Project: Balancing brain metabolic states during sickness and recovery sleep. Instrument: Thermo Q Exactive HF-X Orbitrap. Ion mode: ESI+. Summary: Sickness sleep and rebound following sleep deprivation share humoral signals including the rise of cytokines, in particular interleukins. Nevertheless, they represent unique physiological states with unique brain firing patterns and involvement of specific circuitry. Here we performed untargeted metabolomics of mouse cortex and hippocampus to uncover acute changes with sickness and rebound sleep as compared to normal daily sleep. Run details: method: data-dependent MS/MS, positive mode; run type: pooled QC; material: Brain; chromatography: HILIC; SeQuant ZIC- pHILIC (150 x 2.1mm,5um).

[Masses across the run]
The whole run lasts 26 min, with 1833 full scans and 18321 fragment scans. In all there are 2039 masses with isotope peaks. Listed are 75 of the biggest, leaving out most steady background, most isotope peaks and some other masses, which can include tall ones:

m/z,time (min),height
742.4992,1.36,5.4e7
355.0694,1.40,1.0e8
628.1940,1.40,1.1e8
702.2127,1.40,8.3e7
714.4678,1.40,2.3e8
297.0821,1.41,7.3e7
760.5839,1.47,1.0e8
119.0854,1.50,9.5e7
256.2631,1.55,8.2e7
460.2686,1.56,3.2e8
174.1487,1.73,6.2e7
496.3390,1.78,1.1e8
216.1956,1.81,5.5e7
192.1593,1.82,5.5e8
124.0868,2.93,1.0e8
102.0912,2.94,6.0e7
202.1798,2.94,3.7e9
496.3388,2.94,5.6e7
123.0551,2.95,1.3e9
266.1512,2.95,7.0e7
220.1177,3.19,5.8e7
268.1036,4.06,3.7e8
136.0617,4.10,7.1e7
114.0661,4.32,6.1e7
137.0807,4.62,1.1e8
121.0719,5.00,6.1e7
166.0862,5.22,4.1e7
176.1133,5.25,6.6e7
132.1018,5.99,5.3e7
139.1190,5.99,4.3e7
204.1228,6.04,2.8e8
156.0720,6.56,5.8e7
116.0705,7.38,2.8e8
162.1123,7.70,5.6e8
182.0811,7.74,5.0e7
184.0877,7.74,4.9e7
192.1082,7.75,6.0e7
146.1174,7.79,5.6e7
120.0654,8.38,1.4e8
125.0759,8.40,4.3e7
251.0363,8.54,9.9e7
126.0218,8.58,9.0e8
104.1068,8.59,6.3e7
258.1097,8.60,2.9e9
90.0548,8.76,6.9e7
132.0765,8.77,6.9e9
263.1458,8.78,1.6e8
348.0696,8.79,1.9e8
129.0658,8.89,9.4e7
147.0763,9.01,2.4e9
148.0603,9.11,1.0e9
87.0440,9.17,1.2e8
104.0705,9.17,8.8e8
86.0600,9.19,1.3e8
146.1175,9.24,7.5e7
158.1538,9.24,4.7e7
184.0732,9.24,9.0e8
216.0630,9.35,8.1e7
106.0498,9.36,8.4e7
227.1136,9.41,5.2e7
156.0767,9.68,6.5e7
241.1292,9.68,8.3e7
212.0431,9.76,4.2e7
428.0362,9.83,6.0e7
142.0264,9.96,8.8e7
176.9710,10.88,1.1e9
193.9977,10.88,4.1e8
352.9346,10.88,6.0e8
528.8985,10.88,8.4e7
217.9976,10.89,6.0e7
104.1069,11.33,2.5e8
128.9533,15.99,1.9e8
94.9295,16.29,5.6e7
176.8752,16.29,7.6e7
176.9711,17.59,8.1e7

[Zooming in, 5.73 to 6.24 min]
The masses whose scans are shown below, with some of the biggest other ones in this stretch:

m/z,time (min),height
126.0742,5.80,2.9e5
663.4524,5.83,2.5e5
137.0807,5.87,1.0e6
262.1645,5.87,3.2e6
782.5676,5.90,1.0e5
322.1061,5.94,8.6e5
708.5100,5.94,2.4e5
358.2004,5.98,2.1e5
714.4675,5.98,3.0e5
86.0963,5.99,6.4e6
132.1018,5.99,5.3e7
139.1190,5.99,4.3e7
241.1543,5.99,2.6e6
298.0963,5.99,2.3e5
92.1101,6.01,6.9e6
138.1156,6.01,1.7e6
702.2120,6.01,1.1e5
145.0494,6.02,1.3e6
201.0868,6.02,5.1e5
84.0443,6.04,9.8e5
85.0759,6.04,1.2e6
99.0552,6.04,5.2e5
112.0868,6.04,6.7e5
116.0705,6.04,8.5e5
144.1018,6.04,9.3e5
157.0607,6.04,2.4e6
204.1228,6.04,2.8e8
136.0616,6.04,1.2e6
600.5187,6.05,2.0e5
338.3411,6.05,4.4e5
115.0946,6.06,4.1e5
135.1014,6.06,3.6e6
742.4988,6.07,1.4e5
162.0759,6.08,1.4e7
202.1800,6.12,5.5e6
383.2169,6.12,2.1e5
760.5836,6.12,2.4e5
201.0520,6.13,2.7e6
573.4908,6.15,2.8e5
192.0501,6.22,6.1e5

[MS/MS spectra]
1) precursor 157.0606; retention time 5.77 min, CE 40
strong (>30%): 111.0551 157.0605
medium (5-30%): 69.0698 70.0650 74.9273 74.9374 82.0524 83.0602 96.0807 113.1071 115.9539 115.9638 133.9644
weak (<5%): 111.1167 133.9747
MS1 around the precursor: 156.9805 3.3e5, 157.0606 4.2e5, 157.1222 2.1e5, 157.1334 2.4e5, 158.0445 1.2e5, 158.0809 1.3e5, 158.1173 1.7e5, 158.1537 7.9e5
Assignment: Tentatively O=C(O)C(O)Cc1c[nH]cn1 or a related isomer (C6H8N2O3, [M+H]+). The spectrum may be mixed.

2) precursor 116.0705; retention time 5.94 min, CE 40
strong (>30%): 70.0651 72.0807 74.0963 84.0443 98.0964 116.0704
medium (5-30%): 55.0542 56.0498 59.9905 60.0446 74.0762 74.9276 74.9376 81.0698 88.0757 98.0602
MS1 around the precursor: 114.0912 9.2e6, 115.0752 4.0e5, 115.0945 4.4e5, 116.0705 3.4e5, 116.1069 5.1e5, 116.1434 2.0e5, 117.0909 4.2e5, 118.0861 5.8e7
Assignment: The ion is C5H10NO2+. May be an in-source fragment. The spectrum may be mixed.

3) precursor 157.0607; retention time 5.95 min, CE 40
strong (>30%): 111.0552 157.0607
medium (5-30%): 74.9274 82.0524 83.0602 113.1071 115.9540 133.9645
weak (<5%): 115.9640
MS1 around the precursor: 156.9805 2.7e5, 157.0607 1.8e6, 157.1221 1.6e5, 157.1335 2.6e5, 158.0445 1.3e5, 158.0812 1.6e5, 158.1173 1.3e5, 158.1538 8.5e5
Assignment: Likely formula C6H8N2O3 ([M+H]+, ion C6H9N2O3+). This scan alone may not settle the call.
Structure candidates for C6H8N2O3 [M+H]+, most likely first:
  O=C(O)C(O)Cc1c[nH]cn1 (0.47)
  other (0.53)
Fragment ions:
  m/z 157.0607 precursor
  m/z 111.0552 C5H7N2O+ loss of CH2O2
  m/z 83.0602 C4H7N2+ loss of C2H2O3

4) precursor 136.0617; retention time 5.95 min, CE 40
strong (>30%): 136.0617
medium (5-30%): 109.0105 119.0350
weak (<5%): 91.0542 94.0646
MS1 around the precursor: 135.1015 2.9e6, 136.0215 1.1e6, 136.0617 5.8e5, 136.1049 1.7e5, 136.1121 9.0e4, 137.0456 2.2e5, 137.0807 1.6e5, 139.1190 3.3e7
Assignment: The ion is C5H6N5+. The spectrum may be mixed.

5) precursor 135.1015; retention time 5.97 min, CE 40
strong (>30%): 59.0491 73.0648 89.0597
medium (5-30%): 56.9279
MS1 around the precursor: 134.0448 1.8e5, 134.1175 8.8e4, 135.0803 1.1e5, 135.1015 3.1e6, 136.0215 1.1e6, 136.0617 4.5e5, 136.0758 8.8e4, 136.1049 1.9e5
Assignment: Tentatively Diglyme, COCCOCCOC (C6H14O3, [M+H]+). Class: Organooxygen compounds.
Structure candidates for C6H14O3 [M+H]+, most likely first:
  Diglyme, COCCOCCOC (0.54)
  1,2,6-Hexanetriol, OCCCCC(O)CO (0.06)
  2-(2-Ethoxyethoxy)ethanol, CCOCCOCCO (0.05)
  other (0.35)
Fragment ions:
  m/z 89.0597 C4H9O2+ loss of C2H6O
  m/z 73.0648 C4H9O+ loss of C2H6O2
  m/z 59.0491 C3H7O+ loss of C3H8O2

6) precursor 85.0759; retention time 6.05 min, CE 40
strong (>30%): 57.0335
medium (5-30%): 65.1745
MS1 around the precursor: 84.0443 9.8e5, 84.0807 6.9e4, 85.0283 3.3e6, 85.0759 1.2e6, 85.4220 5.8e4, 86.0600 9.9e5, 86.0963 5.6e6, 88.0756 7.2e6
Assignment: The ion is C4H9N2+. Another ion of the same compound would help confirm this. The spectrum may be mixed.

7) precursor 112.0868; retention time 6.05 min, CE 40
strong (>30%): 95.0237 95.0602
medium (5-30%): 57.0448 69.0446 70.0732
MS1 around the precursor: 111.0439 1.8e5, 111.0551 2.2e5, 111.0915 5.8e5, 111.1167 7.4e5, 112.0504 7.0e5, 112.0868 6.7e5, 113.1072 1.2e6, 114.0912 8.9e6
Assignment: Likely formula C5H9N3 ([M+H]+, ion C5H10N3+). The spectrum may be mixed.
Structure candidates for C5H9N3 [M+H]+, most likely first:
  Betazole, NCCc1ccn[nH]1 (0.11)
  other (0.89)
Fragment ions:
  m/z 95.0602 C5H7N2+ loss of NH3
  m/z 69.0446 C3H5N2+ loss of C2H5N
  m/z 57.0448 C2H5N2+ loss of C3H5N

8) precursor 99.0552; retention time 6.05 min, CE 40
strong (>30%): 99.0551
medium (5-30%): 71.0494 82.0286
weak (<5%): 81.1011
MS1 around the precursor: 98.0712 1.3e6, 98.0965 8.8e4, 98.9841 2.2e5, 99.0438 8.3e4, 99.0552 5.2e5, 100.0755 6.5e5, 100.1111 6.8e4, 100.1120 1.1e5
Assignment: Likely formula C4H6N2O ([M+H]+, ion C4H7N2O+).

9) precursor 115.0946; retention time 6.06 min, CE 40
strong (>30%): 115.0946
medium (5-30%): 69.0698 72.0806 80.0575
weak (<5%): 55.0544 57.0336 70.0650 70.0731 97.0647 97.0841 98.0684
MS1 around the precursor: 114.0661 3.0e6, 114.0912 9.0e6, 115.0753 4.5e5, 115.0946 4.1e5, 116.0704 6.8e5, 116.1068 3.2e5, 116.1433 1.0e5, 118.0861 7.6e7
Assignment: Likely formula C6H11NO ([M+H]+, ion C6H12NO+). The selected precursor is its M+1 isotope peak. The spectrum may be mixed.

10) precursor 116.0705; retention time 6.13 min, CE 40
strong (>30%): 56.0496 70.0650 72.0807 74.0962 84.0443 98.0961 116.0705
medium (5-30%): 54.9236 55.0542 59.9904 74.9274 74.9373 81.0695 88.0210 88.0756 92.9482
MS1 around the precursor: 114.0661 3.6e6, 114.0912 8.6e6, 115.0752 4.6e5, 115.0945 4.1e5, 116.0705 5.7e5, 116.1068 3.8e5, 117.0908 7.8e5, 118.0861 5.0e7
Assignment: The ion is C5H10NO2+. May be an in-source fragment.
Fragment ions:
  m/z 116.0705 precursor
  m/z 88.0756 C4H10NO+ loss of CO
  m/z 84.0443 C4H6NO+ loss of CH4O
  m/z 72.0807 C4H10N+ loss of CO2
  m/z 70.0650 C4H8N+ loss of CH2O2
  m/z 56.0496 C3H6N+ loss of C2H4O2
  m/z 55.0542 C4H7+ loss of CH3NO2

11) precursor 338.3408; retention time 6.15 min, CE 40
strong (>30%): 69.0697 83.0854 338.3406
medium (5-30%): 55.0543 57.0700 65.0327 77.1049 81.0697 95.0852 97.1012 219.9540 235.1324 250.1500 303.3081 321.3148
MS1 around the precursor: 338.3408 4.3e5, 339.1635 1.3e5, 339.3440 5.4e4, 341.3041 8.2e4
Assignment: The ion is C22H44NO+.
Fragment ions:
  m/z 338.3406 precursor
  m/z 321.3148 C22H41O+ loss of NH3
  m/z 97.1012 C7H13+
  m/z 95.0852 C7H11+
  m/z 83.0854 C6H11+
  m/z 81.0697 C6H9+
  m/z 69.0697 C5H9+
  m/z 57.0700 C4H9+
  m/z 55.0543 C4H7+

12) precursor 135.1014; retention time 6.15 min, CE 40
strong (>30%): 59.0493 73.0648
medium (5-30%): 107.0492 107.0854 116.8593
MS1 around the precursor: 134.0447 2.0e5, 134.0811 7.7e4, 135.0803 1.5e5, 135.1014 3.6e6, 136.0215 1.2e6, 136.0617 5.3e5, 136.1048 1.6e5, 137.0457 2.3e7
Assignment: Likely formula C6H14O3 ([M+H]+, ion C6H15O3+).
Structure candidates for C6H14O3 [M+H]+, most likely first:
  Diglyme, COCCOCCOC (0.37)
  1,2,6-Hexanetriol, OCCCCC(O)CO (0.20)
  1-(1-methoxypropoxy)ethanol, CCC(OC)OC(C)O (0.07)
  other (0.36)
Fragment ions:
  m/z 73.0648 C4H9O+ loss of C2H6O2
  m/z 59.0493 C3H7O+ loss of C3H8O2

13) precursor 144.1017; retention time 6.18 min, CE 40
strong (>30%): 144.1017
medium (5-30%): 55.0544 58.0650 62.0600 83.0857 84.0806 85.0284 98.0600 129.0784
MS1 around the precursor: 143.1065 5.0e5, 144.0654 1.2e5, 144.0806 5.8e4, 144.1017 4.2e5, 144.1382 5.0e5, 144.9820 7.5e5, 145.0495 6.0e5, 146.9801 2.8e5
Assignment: The ion is C7H14NO2+.
Fragment ions:
  m/z 144.1017 precursor
  m/z 98.0600 C5H8NO+ loss of C2H6O
  m/z 85.0284 C4H5O2+ loss of C3H9N
  m/z 84.0806 C5H10N+ loss of C2H4O2
  m/z 83.0857 C6H11+ loss of CH3NO2
  m/z 62.0600 C2H8NO+ loss of C5H6O
  m/z 58.0650 C3H8N+ loss of C4H6O2
  m/z 55.0544 C4H7+ loss of C3H7NO2

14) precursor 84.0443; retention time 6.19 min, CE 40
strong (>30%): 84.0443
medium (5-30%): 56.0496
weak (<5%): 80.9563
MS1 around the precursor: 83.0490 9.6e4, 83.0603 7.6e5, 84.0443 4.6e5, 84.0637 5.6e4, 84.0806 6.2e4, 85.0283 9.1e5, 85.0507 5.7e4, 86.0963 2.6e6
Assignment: The ion is C4H6NO+. This scan alone may not settle the call.
Structure candidates for C4H5NO [M+H]+, most likely first:
  3-methylideneazetidin-2-one, C=C1CNC1=O (0.07)
  3-ethenylaziridin-2-one, C=CC1NC1=O (0.03)
  other (0.90)
Fragment ions:
  m/z 84.0443 precursor
  m/z 56.0496 C3H6N+ loss of CO

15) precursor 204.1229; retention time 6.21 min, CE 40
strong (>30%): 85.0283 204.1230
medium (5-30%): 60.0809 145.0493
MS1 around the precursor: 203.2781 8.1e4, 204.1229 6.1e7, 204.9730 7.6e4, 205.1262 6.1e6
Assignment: The ion is C9H18NO4+. Class: Carboxylic acids and derivatives.
Fragment ions:
  m/z 204.1230 precursor
  m/z 145.0493 C6H9O4+ loss of C3H9N
  m/z 85.0283 C4H5O2+ loss of C5H13NO2
  m/z 60.0809 C3H10N+ loss of C6H8O4

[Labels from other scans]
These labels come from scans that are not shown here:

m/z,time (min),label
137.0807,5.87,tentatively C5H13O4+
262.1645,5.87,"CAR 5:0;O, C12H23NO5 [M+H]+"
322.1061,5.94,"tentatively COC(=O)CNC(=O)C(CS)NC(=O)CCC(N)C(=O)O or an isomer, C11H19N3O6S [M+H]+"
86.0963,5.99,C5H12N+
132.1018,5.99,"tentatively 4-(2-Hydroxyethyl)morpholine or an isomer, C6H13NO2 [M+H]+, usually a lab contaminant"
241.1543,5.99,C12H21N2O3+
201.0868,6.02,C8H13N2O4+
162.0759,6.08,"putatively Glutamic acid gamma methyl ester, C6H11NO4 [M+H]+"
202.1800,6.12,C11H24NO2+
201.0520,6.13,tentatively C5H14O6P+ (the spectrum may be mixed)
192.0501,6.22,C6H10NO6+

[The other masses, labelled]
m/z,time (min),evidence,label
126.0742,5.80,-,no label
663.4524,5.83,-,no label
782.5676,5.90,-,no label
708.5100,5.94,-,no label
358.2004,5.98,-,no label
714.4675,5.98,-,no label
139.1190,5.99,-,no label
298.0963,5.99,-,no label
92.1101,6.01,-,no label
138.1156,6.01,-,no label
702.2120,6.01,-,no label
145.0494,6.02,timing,probably [M+H-NH3]+ of the molecule that gives 162.0759 (putatively Glutamic acid gamma methyl ester)
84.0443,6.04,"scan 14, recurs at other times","probably C4H6NO+ (perhaps background, or a peak's tail)"
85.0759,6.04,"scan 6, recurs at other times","probably C4H9N2+ (the spectrum may be mixed) (perhaps background, or a peak's tail)"
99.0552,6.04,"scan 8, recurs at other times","probably C4H6N2O [M+H]+ (perhaps background, or a peak's tail)"
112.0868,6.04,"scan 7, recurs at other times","probably C5H9N3 [M+H]+ (the spectrum may be mixed) (perhaps background, or a peak's tail)"
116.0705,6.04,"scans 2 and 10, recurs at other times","probably C5H10NO2+ (the spectrum may be mixed) (perhaps background, or a peak's tail)"
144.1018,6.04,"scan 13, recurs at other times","C7H14NO2+ (perhaps background, or a peak's tail)"
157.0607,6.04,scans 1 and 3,"tentatively O=C(O)C(O)Cc1c[nH]cn1 or an isomer, C6H8N2O3 [M+H]+ (the spectrum may be mixed)"
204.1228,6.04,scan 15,C9H18NO4+
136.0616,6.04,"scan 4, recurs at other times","probably C5H6N5+ (the spectrum may be mixed) (perhaps background, or a peak's tail)"
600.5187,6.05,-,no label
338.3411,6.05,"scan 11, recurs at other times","C22H44NO+ (perhaps background, or a peak's tail)"
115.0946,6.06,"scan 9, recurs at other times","perhaps an isotope peak of C6H12NO+ (perhaps background, or a peak's tail)"
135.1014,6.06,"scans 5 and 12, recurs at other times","tentatively Diglyme, C6H14O3 [M+H]+, usually a lab contaminant (perhaps background, or a peak's tail)"
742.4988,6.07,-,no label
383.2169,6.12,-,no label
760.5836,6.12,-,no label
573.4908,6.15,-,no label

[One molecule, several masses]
- At 6.08 min, 2 masses probably come from one molecule, putatively Glutamic acid gamma methyl ester (C6H11NO4): 162.0759 [M+H]+ and 145.0494 [M+H-NH3]+.